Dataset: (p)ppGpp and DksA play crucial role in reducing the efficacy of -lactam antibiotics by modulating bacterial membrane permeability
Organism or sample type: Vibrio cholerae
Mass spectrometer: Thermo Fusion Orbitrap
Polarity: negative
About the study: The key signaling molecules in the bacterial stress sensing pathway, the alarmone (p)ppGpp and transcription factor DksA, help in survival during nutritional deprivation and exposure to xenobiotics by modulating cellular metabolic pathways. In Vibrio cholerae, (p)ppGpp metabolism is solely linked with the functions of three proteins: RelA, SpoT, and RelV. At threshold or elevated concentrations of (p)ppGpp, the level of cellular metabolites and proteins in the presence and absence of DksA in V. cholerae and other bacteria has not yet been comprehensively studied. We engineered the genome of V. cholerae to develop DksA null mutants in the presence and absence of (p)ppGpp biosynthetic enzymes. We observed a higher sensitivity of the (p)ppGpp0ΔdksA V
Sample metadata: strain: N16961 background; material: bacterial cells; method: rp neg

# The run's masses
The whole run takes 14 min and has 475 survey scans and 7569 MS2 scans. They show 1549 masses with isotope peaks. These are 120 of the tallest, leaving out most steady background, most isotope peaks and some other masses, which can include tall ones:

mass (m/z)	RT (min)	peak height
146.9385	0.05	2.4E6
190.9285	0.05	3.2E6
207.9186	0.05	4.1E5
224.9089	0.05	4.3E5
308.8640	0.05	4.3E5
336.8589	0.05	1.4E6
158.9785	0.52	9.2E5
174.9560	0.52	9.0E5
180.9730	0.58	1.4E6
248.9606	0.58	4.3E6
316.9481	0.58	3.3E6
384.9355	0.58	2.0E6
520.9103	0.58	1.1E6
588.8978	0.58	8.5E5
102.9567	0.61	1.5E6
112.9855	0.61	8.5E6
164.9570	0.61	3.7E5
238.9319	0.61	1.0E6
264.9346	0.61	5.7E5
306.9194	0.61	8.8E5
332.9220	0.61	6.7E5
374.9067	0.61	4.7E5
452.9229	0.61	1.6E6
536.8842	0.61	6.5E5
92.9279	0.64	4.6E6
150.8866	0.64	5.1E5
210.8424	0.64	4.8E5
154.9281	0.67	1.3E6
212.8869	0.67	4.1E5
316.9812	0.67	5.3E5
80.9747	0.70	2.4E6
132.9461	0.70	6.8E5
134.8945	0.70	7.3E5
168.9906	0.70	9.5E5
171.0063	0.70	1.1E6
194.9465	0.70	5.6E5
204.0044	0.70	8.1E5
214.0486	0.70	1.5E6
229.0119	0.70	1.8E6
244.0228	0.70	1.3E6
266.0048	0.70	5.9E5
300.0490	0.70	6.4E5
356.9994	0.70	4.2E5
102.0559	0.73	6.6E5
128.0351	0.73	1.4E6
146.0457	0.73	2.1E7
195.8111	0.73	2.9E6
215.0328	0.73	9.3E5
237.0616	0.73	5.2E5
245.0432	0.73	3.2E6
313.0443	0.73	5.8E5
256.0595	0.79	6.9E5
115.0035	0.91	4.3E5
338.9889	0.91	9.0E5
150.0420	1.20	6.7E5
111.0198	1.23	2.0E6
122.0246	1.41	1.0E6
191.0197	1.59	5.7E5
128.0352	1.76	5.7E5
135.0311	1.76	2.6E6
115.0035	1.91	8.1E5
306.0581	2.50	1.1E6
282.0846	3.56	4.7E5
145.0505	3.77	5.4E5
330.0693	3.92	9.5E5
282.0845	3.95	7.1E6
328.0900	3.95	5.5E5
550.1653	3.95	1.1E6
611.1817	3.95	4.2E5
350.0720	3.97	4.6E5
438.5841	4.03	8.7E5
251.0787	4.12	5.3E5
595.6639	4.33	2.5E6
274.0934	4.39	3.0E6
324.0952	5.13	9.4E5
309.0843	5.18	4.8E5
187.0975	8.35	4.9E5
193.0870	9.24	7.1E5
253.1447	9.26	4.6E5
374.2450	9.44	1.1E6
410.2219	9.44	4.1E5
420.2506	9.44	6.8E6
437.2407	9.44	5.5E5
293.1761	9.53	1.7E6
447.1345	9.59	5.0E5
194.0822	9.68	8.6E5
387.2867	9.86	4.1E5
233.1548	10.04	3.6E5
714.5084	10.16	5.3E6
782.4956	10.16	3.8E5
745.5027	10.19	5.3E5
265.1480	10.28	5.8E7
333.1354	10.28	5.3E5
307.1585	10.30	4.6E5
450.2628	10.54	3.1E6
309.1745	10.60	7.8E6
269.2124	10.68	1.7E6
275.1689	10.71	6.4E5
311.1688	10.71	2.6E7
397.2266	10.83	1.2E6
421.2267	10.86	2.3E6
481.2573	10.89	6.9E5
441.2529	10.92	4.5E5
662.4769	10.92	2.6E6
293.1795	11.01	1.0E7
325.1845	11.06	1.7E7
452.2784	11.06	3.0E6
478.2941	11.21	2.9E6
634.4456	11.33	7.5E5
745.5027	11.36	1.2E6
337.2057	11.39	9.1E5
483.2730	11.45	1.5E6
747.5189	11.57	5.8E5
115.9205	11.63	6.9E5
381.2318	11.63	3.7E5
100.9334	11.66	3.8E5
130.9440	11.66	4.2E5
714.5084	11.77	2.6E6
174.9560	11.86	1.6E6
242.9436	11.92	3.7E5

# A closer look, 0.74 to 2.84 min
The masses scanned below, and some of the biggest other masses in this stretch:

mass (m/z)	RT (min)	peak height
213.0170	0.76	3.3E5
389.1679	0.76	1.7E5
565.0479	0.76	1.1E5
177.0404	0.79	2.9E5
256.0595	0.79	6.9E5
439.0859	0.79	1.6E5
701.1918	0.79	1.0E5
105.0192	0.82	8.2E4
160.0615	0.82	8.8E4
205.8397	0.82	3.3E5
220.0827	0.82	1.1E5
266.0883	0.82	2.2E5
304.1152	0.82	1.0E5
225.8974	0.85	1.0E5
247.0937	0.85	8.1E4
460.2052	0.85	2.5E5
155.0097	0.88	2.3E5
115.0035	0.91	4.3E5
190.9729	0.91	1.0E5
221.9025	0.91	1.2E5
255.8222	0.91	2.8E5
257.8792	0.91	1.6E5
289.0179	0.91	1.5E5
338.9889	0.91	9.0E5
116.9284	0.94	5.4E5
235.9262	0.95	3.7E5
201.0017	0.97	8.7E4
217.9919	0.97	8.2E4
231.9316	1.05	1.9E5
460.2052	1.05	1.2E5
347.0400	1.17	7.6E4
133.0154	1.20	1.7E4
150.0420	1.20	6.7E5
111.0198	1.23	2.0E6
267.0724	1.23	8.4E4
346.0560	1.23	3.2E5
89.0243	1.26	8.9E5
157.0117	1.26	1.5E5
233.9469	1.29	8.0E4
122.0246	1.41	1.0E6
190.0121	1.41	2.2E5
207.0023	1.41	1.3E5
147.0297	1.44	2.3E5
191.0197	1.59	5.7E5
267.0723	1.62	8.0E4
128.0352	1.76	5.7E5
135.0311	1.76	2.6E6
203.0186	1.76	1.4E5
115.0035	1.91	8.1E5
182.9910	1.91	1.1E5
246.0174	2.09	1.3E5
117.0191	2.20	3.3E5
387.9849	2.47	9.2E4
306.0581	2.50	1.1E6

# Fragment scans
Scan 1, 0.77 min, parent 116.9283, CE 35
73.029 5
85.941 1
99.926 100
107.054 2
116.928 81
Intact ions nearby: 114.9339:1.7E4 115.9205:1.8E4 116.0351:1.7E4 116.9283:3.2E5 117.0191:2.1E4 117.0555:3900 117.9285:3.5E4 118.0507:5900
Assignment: Likely inorganic or metal-containing ion.

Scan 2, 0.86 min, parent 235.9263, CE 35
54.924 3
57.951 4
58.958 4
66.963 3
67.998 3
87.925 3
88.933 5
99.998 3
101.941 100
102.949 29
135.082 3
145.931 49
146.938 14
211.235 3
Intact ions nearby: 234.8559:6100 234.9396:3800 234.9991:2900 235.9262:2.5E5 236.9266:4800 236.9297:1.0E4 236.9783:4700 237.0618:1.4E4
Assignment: Likely inorganic or metal-containing ion.

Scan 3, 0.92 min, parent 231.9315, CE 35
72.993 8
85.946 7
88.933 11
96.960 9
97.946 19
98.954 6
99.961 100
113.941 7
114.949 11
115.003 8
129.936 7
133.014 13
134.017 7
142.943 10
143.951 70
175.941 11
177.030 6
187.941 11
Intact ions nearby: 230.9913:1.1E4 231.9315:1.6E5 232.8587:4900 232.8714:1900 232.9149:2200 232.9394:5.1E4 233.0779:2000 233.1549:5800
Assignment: Likely inorganic or metal-containing ion.

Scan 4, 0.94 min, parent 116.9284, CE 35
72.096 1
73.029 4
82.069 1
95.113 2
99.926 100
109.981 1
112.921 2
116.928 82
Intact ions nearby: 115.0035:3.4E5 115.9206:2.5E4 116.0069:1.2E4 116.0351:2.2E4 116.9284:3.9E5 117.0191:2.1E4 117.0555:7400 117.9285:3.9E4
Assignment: Likely inorganic or metal-containing ion.

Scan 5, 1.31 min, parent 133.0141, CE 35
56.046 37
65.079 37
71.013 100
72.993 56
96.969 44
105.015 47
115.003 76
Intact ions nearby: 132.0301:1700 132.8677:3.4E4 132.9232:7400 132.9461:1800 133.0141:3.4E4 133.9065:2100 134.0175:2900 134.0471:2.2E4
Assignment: Tentative composition C4H5O5-. This scan alone may not settle the call. The spectrum may be mixed.
Peak assignments: 115.003 C4H3O4- loss of H2O; 72.993 C2HO3- loss of C2H4O2; 71.013 C3H3O2- loss of CH2O3

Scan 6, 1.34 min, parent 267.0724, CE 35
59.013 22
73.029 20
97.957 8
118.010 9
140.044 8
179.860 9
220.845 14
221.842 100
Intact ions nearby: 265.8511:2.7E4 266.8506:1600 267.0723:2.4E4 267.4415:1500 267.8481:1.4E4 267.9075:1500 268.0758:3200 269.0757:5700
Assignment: Ion formula C9H15O9-; adduct and structure open. This scan alone may not settle the call. Much of the strong signal is not assigned to this ion.

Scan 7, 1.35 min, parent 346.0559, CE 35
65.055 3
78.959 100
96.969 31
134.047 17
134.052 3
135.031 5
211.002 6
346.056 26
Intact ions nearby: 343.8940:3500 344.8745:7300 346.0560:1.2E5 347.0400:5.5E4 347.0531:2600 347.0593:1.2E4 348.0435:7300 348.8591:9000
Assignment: [M-H]- of C10H14N5O7P, probably adenosine 5'-monophosphate, Nc1ncnc2c1ncn2C1OC(COP(=O)(O)O)C(O)C1O. Likely class: Purine nucleotides.
Peak assignments: 346.056 C10H13N5O7P- (precursor); 135.031 C5H3N4O-; 134.047 C5H4N5- deprotonated adenine; 96.969 H2O4P- dihydrogen phosphate; 78.959 O3P- metaphosphate
Possible structures for C10H14N5O7P [M-H]- (probability): 0.85 adenosine 5'-monophosphate, Nc1ncnc2c1ncn2C1OC(COP(=O)(O)O)C(O)C1O; 0.15 something else

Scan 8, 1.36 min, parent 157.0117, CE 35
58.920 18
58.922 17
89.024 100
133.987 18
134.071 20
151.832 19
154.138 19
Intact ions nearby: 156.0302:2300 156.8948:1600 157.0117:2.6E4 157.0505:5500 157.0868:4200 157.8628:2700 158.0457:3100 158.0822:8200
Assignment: Tentative composition C4H6NaO5-. This ion alone may not settle the call. Much of the strong signal is not assigned to this ion.

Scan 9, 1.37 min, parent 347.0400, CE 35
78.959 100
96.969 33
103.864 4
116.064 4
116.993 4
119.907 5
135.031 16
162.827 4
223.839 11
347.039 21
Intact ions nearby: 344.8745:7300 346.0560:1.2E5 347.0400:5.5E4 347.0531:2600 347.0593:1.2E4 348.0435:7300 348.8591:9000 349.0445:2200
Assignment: [M-H]- of C10H13N4O8P, probably Inosine-5'-monophosphate, O=c1nc[nH]c2c1ncn2C1OC(COP(=O)(O)O)C(O)C1O. Likely class: Purine nucleotides.
Peak assignments: 347.039 C10H12N4O8P- (precursor); 135.031 C5H3N4O- (piece *n1cnc2c(=O)nc[nH]c21); 96.969 H2O4P- dihydrogen phosphate; 78.959 O3P- metaphosphate
Possible structures for C10H13N4O8P [M-H]- (probability): 0.89 Inosine-5'-monophosphate, O=c1nc[nH]c2c1ncn2C1OC(COP(=O)(O)O)C(O)C1O; 0.11 something else

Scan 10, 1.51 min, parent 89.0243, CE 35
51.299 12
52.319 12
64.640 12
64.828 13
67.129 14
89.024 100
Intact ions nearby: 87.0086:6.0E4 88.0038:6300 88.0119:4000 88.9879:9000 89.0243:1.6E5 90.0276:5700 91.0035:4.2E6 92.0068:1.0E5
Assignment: Ion formula C3H5O3-; adduct and structure open. This scan alone may not settle the call.

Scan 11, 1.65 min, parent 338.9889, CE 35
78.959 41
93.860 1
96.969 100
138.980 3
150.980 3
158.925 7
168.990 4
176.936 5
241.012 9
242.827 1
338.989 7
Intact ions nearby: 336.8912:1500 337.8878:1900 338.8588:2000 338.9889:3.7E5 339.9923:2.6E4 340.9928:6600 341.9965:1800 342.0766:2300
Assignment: C6H13O12P2-; most likely C6H14O12P2 as [M-H]-. No structure assigned.
Peak assignments: 338.989 C6H13O12P2- (precursor); 241.012 C6H10O8P- loss of H3PO4; 96.969 H2O4P-; 78.959 O3P-

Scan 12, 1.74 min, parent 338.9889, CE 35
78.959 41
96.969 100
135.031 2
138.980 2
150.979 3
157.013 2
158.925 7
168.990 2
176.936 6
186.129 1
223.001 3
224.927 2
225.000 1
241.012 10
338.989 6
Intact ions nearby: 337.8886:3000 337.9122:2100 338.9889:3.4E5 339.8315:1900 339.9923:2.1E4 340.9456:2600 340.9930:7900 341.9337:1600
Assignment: C6H13O12P2-; most likely C6H14O12P2 as [M-H]-. No structure assigned. Likely class: Organooxygen compounds.
Peak assignments: 338.989 C6H13O12P2- (precursor); 241.012 C6H10O8P- loss of H3PO4; 96.969 H2O4P-; 78.959 O3P-

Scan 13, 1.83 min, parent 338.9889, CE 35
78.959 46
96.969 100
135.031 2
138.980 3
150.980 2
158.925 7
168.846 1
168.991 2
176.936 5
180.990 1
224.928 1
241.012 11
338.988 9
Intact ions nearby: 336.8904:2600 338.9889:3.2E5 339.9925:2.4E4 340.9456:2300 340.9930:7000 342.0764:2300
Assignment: C6H13O12P2-; most likely C6H14O12P2 as [M-H]-. No structure assigned. Likely class: Organooxygen compounds.
Peak assignments: 338.988 C6H13O12P2- (precursor); 241.012 C6H10O8P- loss of H3PO4; 96.969 H2O4P-; 78.959 O3P-

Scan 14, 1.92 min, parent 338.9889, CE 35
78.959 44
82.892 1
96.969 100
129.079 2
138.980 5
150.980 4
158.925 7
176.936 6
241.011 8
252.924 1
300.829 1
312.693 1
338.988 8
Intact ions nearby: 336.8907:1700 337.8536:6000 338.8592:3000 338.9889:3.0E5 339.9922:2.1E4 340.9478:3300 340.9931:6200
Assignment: C6H13O12P2-; most likely C6H14O12P2 as [M-H]-. No structure assigned. Likely class: Organooxygen compounds.
Peak assignments: 338.988 C6H13O12P2- (precursor); 241.011 C6H10O8P- loss of H3PO4; 138.980 C2H4O5P-; 96.969 H2O4P-; 78.959 O3P-

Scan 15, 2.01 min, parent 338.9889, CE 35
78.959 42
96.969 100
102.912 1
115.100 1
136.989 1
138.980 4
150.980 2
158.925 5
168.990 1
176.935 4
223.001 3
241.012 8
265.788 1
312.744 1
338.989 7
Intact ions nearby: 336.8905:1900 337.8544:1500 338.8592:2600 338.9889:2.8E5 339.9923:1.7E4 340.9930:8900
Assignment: C6H13O12P2-; most likely C6H14O12P2 as [M-H]-. No structure assigned.
Peak assignments: 338.989 C6H13O12P2- (precursor); 241.012 C6H10O8P- loss of H3PO4; 138.980 C2H4O5P-; 96.969 H2O4P-; 78.959 O3P-

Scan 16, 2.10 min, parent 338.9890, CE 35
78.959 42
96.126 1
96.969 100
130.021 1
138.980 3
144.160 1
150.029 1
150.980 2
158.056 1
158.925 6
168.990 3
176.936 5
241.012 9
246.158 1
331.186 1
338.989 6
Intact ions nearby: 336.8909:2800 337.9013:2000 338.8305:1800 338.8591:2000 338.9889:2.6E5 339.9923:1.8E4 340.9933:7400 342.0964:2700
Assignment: C6H13O12P2-; most likely C6H14O12P2 as [M-H]-. No structure assigned. Likely class: Organooxygen compounds.
Peak assignments: 338.989 C6H13O12P2- (precursor); 241.012 C6H10O8P- loss of H3PO4; 96.969 H2O4P-; 78.959 O3P-

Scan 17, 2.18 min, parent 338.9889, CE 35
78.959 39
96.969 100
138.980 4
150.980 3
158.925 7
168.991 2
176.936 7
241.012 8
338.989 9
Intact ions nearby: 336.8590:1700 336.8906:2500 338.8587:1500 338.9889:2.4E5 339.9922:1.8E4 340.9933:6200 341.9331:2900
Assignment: C6H13O12P2-; most likely C6H14O12P2 as [M-H]-. No structure assigned. Likely class: Organooxygen compounds.
Peak assignments: 338.989 C6H13O12P2- (precursor); 241.012 C6H10O8P- loss of H3PO4; 96.969 H2O4P-; 78.959 O3P-

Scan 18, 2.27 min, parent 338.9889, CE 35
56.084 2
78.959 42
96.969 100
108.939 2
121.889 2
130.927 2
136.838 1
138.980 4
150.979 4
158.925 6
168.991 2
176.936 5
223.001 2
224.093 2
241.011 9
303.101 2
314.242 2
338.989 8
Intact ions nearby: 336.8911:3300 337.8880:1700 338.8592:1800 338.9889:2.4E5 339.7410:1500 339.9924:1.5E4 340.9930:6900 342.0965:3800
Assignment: C6H13O12P2-; most likely C6H14O12P2 as [M-H]-. No structure assigned. Likely class: Organooxygen compounds.
Peak assignments: 338.989 C6H13O12P2- (precursor); 241.011 C6H10O8P- loss of H3PO4; 96.969 H2O4P-; 78.959 O3P-

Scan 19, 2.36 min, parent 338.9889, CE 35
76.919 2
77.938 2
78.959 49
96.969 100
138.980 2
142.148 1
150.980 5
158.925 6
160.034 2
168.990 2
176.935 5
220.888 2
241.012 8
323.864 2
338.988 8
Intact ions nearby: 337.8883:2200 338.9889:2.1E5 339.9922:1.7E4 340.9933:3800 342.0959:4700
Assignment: C6H13O12P2-; most likely C6H14O12P2 as [M-H]-. No structure assigned.
Peak assignments: 338.988 C6H13O12P2- (precursor); 241.012 C6H10O8P- loss of H3PO4; 150.980 C3H4O5P- loss of C3H9O7P; 96.969 H2O4P-; 78.959 O3P-

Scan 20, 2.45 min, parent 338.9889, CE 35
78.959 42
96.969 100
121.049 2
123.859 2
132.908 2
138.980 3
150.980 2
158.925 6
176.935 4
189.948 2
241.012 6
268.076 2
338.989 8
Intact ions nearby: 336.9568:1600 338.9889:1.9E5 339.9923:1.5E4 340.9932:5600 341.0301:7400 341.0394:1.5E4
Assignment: C6H13O12P2-; most likely C6H14O12P2 as [M-H]-. No structure assigned. Likely class: Organooxygen compounds.
Peak assignments: 338.989 C6H13O12P2- (precursor); 241.012 C6H10O8P- loss of H3PO4; 96.969 H2O4P-; 78.959 O3P-

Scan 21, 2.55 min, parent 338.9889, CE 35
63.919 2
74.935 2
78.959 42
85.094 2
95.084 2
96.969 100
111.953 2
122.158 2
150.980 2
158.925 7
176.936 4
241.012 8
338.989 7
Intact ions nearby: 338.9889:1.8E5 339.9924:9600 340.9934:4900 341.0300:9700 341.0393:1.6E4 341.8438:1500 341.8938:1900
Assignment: C6H13O12P2-; most likely C6H14O12P2 as [M-H]-. No structure assigned. Likely class: Organooxygen compounds.
Peak assignments: 338.989 C6H13O12P2- (precursor); 241.012 C6H10O8P- loss of H3PO4; 96.969 H2O4P-; 78.959 O3P-

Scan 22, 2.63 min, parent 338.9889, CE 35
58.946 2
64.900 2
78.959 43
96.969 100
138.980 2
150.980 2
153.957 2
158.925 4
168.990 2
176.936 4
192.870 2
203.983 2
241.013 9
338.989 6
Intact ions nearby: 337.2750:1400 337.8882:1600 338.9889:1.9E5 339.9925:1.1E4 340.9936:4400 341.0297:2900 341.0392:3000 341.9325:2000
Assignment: C6H13O12P2-; most likely C6H14O12P2 as [M-H]-. No structure assigned. Likely class: Organooxygen compounds.
Peak assignments: 338.989 C6H13O12P2- (precursor); 241.013 C6H10O8P- loss of H3PO4; 96.969 H2O4P-; 78.959 O3P-

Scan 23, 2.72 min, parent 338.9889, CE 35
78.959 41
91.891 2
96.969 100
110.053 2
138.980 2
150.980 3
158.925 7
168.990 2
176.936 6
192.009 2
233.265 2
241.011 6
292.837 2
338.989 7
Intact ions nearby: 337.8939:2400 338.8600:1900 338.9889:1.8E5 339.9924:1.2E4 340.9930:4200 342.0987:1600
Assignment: C6H13O12P2-; most likely C6H14O12P2 as [M-H]-. No structure assigned. Likely class: Organooxygen compounds.
Peak assignments: 338.989 C6H13O12P2- (precursor); 241.011 C6H10O8P- loss of H3PO4; 96.969 H2O4P-; 78.959 O3P-

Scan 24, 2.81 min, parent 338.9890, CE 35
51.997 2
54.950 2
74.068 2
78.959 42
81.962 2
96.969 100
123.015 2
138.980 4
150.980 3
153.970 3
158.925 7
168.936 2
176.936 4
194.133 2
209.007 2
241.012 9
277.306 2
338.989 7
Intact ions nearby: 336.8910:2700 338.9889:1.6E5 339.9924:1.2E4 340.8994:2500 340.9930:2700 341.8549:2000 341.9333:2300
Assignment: C6H13O12P2-; most likely C6H14O12P2 as [M-H]-. No structure assigned. Likely class: Organooxygen compounds.
Peak assignments: 338.989 C6H13O12P2- (precursor); 241.012 C6H10O8P- loss of H3PO4; 96.969 H2O4P-; 78.959 O3P-

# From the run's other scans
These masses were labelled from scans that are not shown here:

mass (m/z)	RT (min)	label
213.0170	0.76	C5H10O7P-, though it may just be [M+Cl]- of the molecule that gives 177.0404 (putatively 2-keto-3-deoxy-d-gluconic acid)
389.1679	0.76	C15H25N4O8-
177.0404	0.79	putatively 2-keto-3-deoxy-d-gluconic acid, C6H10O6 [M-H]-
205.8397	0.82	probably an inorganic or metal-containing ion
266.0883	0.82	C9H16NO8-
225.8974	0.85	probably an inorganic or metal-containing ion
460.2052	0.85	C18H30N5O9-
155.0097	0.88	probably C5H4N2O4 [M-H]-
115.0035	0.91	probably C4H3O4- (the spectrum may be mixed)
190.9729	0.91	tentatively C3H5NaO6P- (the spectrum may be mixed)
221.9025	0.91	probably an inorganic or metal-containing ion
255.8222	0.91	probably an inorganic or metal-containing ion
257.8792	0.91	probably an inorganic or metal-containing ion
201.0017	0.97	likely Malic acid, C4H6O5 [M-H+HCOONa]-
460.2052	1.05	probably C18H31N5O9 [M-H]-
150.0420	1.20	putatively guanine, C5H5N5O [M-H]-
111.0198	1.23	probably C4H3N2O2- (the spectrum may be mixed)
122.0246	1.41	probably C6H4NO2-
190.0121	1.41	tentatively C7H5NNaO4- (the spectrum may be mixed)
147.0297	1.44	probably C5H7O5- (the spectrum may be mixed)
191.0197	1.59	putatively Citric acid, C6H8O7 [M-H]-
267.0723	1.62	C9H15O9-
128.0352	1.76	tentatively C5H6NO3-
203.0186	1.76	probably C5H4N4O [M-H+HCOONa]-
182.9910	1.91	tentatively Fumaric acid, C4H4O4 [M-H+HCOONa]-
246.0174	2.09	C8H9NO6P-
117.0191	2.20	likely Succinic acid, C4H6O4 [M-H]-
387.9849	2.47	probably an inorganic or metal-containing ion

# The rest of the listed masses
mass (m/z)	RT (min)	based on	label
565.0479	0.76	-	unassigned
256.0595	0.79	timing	probably [M+Cl]- of the molecule that gives 266.0883 (C8H15NO6)
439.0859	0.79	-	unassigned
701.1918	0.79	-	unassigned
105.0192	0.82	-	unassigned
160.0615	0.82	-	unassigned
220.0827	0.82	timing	probably [M-H]- of the molecule that gives 266.0883 (C8H15NO6)
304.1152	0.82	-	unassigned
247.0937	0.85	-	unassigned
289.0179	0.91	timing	probably [2M+Na-2H]- of the molecule that gives 201.0017 (likely Malic acid)
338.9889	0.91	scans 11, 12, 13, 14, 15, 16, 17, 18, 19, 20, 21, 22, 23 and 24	probably C6H14O12P2 [M-H]-
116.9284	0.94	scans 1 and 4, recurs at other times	probably an inorganic or metal-containing ion (perhaps background, or a peak's tail)
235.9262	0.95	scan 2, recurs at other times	probably an inorganic or metal-containing ion (perhaps background, or a peak's tail)
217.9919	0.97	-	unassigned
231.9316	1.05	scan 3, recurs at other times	probably an inorganic or metal-containing ion (perhaps background, or a peak's tail)
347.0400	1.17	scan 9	likely Inosine-5'-monophosphate, C10H13N4O8P [M-H]-
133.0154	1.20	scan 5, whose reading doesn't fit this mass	unassigned
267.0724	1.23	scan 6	probably C9H15O9- (the spectrum may be mixed)
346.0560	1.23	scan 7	likely adenosine 5'-monophosphate, C10H14N5O7P [M-H]-
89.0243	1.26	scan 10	probably C3H5O3-
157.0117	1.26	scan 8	tentatively C4H6NaO5- (the spectrum may be mixed)
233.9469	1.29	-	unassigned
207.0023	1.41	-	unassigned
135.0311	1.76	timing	probably [M-H]- of the molecule that gives 203.0186 (C5H4N4O)
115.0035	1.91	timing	probably [M-H]- of the molecule that gives 182.9910 (tentatively Fumaric acid)
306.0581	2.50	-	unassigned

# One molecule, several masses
- At 0.82 min, 3 masses probably come from one molecule, C8H15NO6: 266.0883 [M+HCOO]-, 220.0827 [M-H]- and 256.0595 [M+Cl]-.
- At 0.97 min, 2 masses probably come from one molecule, likely Malic acid (C4H6O5): 201.0017 [M-H+HCOONa]- and 289.0179 [2M+Na-2H]-.
- At 1.76 min, 2 masses probably come from one molecule, C5H4N4O: 203.0186 [M-H+HCOONa]- and 135.0311 [M-H]-.
- At 1.91 min, 2 masses probably come from one molecule, tentatively Fumaric acid (C4H4O4): 182.9910 [M-H+HCOONa]- and 115.0035 [M-H]-.